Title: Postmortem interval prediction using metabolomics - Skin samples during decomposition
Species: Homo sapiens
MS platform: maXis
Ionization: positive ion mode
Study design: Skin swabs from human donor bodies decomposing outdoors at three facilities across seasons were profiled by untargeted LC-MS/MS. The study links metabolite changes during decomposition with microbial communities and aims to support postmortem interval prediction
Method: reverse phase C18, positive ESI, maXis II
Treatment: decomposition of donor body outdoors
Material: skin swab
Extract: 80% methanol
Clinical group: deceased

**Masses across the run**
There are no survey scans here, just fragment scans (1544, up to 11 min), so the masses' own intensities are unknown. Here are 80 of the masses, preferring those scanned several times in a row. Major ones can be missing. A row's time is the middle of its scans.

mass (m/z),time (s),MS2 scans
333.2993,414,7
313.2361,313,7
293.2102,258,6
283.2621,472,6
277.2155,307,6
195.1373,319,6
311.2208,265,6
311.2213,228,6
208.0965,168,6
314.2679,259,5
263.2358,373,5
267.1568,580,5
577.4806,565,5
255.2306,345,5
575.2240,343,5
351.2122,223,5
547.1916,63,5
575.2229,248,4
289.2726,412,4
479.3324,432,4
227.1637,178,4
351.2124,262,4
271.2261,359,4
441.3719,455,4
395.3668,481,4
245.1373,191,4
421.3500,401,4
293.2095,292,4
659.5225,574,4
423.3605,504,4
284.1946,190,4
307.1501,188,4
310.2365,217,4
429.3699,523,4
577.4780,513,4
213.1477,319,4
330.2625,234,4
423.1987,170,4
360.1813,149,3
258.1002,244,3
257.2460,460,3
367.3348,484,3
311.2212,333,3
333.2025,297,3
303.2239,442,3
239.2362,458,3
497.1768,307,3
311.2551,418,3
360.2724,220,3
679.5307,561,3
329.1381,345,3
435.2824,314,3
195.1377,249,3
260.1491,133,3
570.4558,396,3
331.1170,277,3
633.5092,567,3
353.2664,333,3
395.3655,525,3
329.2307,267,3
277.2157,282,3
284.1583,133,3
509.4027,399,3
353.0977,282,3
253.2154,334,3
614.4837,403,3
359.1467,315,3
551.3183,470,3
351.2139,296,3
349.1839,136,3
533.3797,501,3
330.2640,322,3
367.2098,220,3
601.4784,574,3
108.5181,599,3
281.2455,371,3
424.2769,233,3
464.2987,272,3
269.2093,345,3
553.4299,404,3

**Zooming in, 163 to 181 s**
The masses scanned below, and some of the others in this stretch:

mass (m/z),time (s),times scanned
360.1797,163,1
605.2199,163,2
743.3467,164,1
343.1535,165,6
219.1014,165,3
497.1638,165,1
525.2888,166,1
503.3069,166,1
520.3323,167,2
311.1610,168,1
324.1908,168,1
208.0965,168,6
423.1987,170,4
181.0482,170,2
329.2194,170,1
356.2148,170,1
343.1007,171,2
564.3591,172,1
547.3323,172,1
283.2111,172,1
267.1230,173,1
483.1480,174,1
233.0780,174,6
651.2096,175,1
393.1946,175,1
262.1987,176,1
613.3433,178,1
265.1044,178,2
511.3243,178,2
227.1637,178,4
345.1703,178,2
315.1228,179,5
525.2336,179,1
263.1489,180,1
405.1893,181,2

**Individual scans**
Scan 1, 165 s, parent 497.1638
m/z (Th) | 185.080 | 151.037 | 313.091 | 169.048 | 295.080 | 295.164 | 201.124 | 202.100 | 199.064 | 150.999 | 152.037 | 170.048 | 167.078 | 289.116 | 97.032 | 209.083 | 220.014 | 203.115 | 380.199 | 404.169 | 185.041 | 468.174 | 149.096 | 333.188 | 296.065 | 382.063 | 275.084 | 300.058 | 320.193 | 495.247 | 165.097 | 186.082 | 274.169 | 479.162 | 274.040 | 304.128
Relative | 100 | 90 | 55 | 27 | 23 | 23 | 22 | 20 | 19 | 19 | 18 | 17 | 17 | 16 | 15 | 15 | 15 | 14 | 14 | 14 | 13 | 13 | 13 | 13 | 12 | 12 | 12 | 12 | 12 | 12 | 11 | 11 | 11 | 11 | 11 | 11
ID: Best ion formula, uncertain: C23H29O12+. Confidence 0.58.
Possible structures for C23H28O12 [M+H]+ (probability):
COc1cc(C(=O)OCC2OC(Oc3cc(OC)c(OC)c(OC)c3)C(O)C(O)C2O)ccc1O, p=0.20
COc1cc(C(=O)OCC2OC(OC3OC=CC4C(O)C5OC5(C)C34)C(O)C(O)C2O)ccc1O (in silico), p=0.03
none of these, p=0.77
Peaks:
313.091 C14H17O8+
295.080 C14H15O7+
289.116 C9H21O10+
209.083 C11H13O4+
185.080 C9H13O4+
169.048 C8H9O4+
151.037 C8H7O3+
149.096 C10H13O+

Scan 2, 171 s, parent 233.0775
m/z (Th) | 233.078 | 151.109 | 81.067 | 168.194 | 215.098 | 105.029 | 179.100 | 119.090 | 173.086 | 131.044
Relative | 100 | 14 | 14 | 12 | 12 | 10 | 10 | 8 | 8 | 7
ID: Best ion formula, uncertain: C11H14NaO4+. Another ion of the same compound would help confirm this.

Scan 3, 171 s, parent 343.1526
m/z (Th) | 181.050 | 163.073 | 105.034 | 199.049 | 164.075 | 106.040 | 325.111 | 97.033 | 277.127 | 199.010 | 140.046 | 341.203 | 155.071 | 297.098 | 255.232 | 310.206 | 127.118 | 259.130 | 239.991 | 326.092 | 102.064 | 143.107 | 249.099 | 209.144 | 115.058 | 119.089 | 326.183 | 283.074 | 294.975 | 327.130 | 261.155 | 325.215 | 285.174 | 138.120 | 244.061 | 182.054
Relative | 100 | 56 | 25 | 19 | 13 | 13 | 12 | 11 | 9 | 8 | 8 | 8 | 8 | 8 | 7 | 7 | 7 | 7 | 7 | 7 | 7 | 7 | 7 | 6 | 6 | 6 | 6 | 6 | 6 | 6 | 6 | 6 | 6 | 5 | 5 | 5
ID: Best ion formula, uncertain: C20H23O5+. Confidence 0.60.
Possible structures for C20H22O5 [M+H]+ (probability):
Di(propylene glycol) dibenzoate, CC(COCC(C)OC(=O)c1ccccc1)OC(=O)c1ccccc1, p=0.18
none of these, p=0.82
Peaks:
181.050 C9H9O4+
155.071 C8H11O3+
143.107 C8H15O2+
105.034 C7H5O+

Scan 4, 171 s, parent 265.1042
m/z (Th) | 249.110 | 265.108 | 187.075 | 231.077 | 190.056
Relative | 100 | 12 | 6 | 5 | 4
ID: Best ion formula, uncertain: C12H18NaO5+.

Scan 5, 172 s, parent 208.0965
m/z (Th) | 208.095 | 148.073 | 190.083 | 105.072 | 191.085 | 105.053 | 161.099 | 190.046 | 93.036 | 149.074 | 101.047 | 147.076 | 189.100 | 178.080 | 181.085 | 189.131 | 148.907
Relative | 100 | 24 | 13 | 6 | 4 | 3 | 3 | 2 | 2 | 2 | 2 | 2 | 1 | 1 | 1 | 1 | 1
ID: Best ion formula, uncertain: C11H14NO3+.

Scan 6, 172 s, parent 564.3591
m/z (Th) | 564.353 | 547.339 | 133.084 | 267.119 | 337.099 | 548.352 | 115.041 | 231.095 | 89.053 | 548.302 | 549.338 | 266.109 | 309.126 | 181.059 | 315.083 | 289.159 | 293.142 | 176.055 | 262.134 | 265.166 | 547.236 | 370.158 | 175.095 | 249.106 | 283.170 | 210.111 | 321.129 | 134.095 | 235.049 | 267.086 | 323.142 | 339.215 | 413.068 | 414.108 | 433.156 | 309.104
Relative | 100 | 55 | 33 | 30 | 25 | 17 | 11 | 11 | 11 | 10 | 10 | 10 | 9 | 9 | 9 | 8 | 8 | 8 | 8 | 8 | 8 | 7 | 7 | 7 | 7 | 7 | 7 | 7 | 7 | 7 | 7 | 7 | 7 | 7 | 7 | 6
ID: Best ion formula, uncertain: C24H54NO13+. A better scan would help confirm this.

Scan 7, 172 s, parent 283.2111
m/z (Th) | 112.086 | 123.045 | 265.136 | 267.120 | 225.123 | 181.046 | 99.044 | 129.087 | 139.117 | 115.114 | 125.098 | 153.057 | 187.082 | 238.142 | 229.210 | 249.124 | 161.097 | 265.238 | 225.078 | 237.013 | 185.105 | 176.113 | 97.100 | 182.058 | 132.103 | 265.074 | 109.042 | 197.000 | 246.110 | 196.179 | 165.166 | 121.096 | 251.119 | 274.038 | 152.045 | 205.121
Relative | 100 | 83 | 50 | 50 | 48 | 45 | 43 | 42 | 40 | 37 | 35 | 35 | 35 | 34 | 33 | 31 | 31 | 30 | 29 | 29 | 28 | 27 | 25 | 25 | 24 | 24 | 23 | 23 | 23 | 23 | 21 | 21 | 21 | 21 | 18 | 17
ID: By mass alone: 125.098 C8H13O+, 97.100 C7H13+.

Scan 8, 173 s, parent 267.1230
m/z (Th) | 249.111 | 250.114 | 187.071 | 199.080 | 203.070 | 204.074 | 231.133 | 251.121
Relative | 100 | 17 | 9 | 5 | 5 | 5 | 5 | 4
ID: Best ion formula, uncertain: C15H15N4O+. A better scan would help confirm this.

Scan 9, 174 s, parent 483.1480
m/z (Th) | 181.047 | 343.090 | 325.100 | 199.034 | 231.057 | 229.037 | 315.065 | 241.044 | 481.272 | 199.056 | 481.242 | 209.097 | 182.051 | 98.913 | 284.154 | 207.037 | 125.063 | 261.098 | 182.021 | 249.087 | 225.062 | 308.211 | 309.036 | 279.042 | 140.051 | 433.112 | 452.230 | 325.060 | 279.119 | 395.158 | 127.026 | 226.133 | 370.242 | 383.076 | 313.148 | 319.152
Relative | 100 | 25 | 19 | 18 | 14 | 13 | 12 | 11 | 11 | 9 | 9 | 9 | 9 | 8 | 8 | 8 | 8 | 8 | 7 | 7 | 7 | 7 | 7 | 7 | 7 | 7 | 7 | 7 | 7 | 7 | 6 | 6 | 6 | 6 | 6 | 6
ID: The ion is C22H27O12+. A better scan would help confirm this. Some main peaks are unassigned, so the spectrum may be mixed.

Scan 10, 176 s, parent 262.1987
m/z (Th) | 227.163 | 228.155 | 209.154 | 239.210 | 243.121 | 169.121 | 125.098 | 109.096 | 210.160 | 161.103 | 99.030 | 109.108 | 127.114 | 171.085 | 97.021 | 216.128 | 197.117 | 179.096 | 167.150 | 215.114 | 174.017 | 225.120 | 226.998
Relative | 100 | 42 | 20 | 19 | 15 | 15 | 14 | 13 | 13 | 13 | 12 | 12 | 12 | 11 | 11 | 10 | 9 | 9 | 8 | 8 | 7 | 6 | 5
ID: Ion C13H28NO4+, likely [M+NH4]+ of C13H24O4; structure open. A better scan would help confirm this. Confidence 0.92.
Peaks:
227.163 C13H23O3+ (loss of H2O + NH3)
209.154 C13H21O2+ (loss of 2 H2O + NH3)
169.121 C10H17O2+
125.098 C8H13O+

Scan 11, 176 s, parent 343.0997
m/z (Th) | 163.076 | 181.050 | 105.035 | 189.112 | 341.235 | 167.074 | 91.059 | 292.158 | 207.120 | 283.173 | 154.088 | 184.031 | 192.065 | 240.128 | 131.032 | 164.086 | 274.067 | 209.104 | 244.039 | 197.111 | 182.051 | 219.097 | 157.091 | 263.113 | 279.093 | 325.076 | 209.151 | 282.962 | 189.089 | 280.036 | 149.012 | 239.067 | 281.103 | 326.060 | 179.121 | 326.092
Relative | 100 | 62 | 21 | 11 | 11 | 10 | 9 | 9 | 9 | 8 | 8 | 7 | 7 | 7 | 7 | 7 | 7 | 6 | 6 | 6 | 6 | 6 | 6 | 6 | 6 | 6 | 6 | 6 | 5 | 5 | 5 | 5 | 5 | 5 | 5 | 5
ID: Ion C15H19O9+, likely [M+H]+ of C15H18O9; structure open. A better scan would help confirm this. Confidence 0.72.
Peaks:
281.103 C14H17O6+ (loss of CH2O3)
189.089 C12H13O2+
181.050 C9H9O4+
163.076 C10H11O2+
131.032 C5H7O4+
105.035 C7H5O+

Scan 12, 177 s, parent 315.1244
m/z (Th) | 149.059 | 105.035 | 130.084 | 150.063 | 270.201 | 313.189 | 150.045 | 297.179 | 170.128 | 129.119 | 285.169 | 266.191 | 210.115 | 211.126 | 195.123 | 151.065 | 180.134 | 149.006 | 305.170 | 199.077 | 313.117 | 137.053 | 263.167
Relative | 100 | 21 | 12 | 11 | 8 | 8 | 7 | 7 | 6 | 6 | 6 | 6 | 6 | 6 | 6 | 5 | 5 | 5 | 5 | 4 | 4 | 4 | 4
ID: [M+H]+ of C18H18O5; a weak lead is Diethylene glycol dibenzoate, O=C(OCCOCCOC(=O)c1ccccc1)c1ccccc1 or something close to it. Confidence 0.58.
Possible structures for C18H18O5 [M+H]+ (probability):
Diethylene glycol dibenzoate, O=C(OCCOCCOC(=O)c1ccccc1)c1ccccc1, p=0.43
none of these, p=0.57
Peaks:
199.077 C13H11O2+
149.059 C9H9O2+
105.035 C7H5O+

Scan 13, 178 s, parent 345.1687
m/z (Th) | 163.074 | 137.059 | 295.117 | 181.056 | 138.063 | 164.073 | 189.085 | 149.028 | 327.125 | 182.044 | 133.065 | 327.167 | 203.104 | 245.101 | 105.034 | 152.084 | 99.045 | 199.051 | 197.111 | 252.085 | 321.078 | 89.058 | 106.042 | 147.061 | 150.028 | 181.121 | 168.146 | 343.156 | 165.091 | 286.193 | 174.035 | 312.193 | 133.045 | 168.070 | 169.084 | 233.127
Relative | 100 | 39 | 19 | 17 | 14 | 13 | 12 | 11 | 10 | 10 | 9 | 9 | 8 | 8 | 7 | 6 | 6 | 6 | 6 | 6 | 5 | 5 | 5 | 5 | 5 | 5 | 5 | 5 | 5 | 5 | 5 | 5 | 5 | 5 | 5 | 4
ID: Ion C20H25O5+, likely [M+H]+ of C20H24O5; structure open. Confidence 0.84.
Peaks:
181.121 C11H17O2+
169.084 C9H13O3+
165.091 C10H13O2+
163.074 C10H11O2+
137.059 C8H9O2+
133.065 C9H9O+
105.034 C7H5O+
99.045 C5H7O2+

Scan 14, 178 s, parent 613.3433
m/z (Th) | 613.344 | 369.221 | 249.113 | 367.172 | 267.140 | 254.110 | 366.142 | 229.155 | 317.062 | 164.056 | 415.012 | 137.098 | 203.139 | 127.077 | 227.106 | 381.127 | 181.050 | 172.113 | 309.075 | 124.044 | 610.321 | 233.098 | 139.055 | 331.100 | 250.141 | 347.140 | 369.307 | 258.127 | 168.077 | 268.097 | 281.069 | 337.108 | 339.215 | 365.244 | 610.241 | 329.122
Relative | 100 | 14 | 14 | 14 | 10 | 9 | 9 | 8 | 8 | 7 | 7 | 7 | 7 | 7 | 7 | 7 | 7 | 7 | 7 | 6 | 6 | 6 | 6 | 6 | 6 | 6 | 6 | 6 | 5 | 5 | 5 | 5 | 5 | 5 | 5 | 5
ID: Best ion formula, uncertain: C26H54NaO14+. Another ion of the same compound would help confirm this.

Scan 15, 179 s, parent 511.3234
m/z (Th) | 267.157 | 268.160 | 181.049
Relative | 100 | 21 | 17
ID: The ion is C26H48NaO8+. Confidence 0.98.

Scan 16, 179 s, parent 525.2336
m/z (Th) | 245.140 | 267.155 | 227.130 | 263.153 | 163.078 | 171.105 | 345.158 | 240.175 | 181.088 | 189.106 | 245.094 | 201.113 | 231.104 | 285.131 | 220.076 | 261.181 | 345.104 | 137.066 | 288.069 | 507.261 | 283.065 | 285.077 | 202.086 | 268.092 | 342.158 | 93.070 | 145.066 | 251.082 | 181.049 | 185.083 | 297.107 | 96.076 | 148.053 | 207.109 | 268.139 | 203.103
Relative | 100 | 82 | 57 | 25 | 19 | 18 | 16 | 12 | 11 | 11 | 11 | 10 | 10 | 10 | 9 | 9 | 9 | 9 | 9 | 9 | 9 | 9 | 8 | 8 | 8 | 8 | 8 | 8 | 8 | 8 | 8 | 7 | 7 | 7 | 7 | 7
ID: Best ion formula, uncertain: C26H37O11+. A better scan would help confirm this. Confidence 0.85.
Possible structures for C26H36O11 [M+H]+ (probability):
Secoisolariciresinol monoglucoside, COc1cc(CC(CO)C(COC2OC(CO)C(O)C(O)C2O)Cc2ccc(O)c(OC)c2)ccc1O, p=0.28
COc1cc(CC(CO)C(CO)Cc2ccc(OC3OC(CO)C(O)C(O)C3O)c(OC)c2)ccc1O, p=0.13
COc1cc(C(CCO)C(CCOC2OC(CO)C(O)C(O)C2O)c2ccc(O)c(OC)c2)ccc1O, p=0.04
none of these, p=0.55
Peaks:
345.158 C16H25O8+
285.077 C16H13O5+
283.065 C9H15O10+
245.140 C12H21O5+
245.094 C18H13O+
231.104 C14H15O3+
227.130 C12H19O4+
201.113 C10H17O4+
185.083 C9H13O4+
181.049 C9H9O4+
145.066 C10H9O+
93.070 C7H9+

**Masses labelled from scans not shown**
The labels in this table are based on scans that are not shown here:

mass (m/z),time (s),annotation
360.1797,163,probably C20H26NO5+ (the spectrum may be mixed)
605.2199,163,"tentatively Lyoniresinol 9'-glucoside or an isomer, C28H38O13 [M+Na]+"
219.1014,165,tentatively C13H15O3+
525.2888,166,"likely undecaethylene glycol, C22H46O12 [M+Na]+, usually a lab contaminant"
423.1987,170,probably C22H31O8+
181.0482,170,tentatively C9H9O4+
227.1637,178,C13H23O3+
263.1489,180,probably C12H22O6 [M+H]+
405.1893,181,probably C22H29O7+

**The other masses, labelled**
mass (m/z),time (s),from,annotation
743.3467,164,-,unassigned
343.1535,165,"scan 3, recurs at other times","tentatively C20H23O5+ (perhaps background, or a peak's tail)"
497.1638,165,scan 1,tentatively C23H29O12+
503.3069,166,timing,"probably [M+H]+ of the molecule that gives 525.2888 (likely undecaethylene glycol), usually a lab contaminant"
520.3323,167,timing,"probably [M+NH4]+ of the molecule that gives 525.2888 (likely undecaethylene glycol), usually a lab contaminant"
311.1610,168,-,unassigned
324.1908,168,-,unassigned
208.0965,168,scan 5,tentatively C11H14NO3+
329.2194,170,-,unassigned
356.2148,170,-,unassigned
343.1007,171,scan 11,probably C15H18O9 [M+H]+
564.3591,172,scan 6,tentatively C24H54NO13+
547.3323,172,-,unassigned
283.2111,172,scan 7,unassigned
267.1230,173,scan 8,tentatively C15H15N4O+
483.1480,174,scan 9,probably C22H27O12+ (the spectrum may be mixed)
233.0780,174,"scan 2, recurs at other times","tentatively C11H14NaO4+ (perhaps background, or a peak's tail)"
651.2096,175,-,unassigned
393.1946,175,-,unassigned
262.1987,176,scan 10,probably C13H24O4 [M+NH4]+
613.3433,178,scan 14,tentatively C26H54NaO14+
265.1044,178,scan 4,tentatively C12H18NaO5+
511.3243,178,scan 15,C26H48NaO8+
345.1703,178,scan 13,probably C20H24O5 [M+H]+
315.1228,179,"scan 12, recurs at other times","tentatively Diethylene glycol dibenzoate or an isomer, C18H18O5 [M+H]+, usually a lab contaminant (perhaps background, or a peak's tail)"
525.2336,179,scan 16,tentatively C26H37O11+

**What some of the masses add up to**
- At 166 s, 3 masses probably come from one molecule, likely undecaethylene glycol (C22H46O12), usually a lab contaminant: 525.2888 [M+Na]+, 503.3069 [M+H]+ and 520.3323 [M+NH4]+.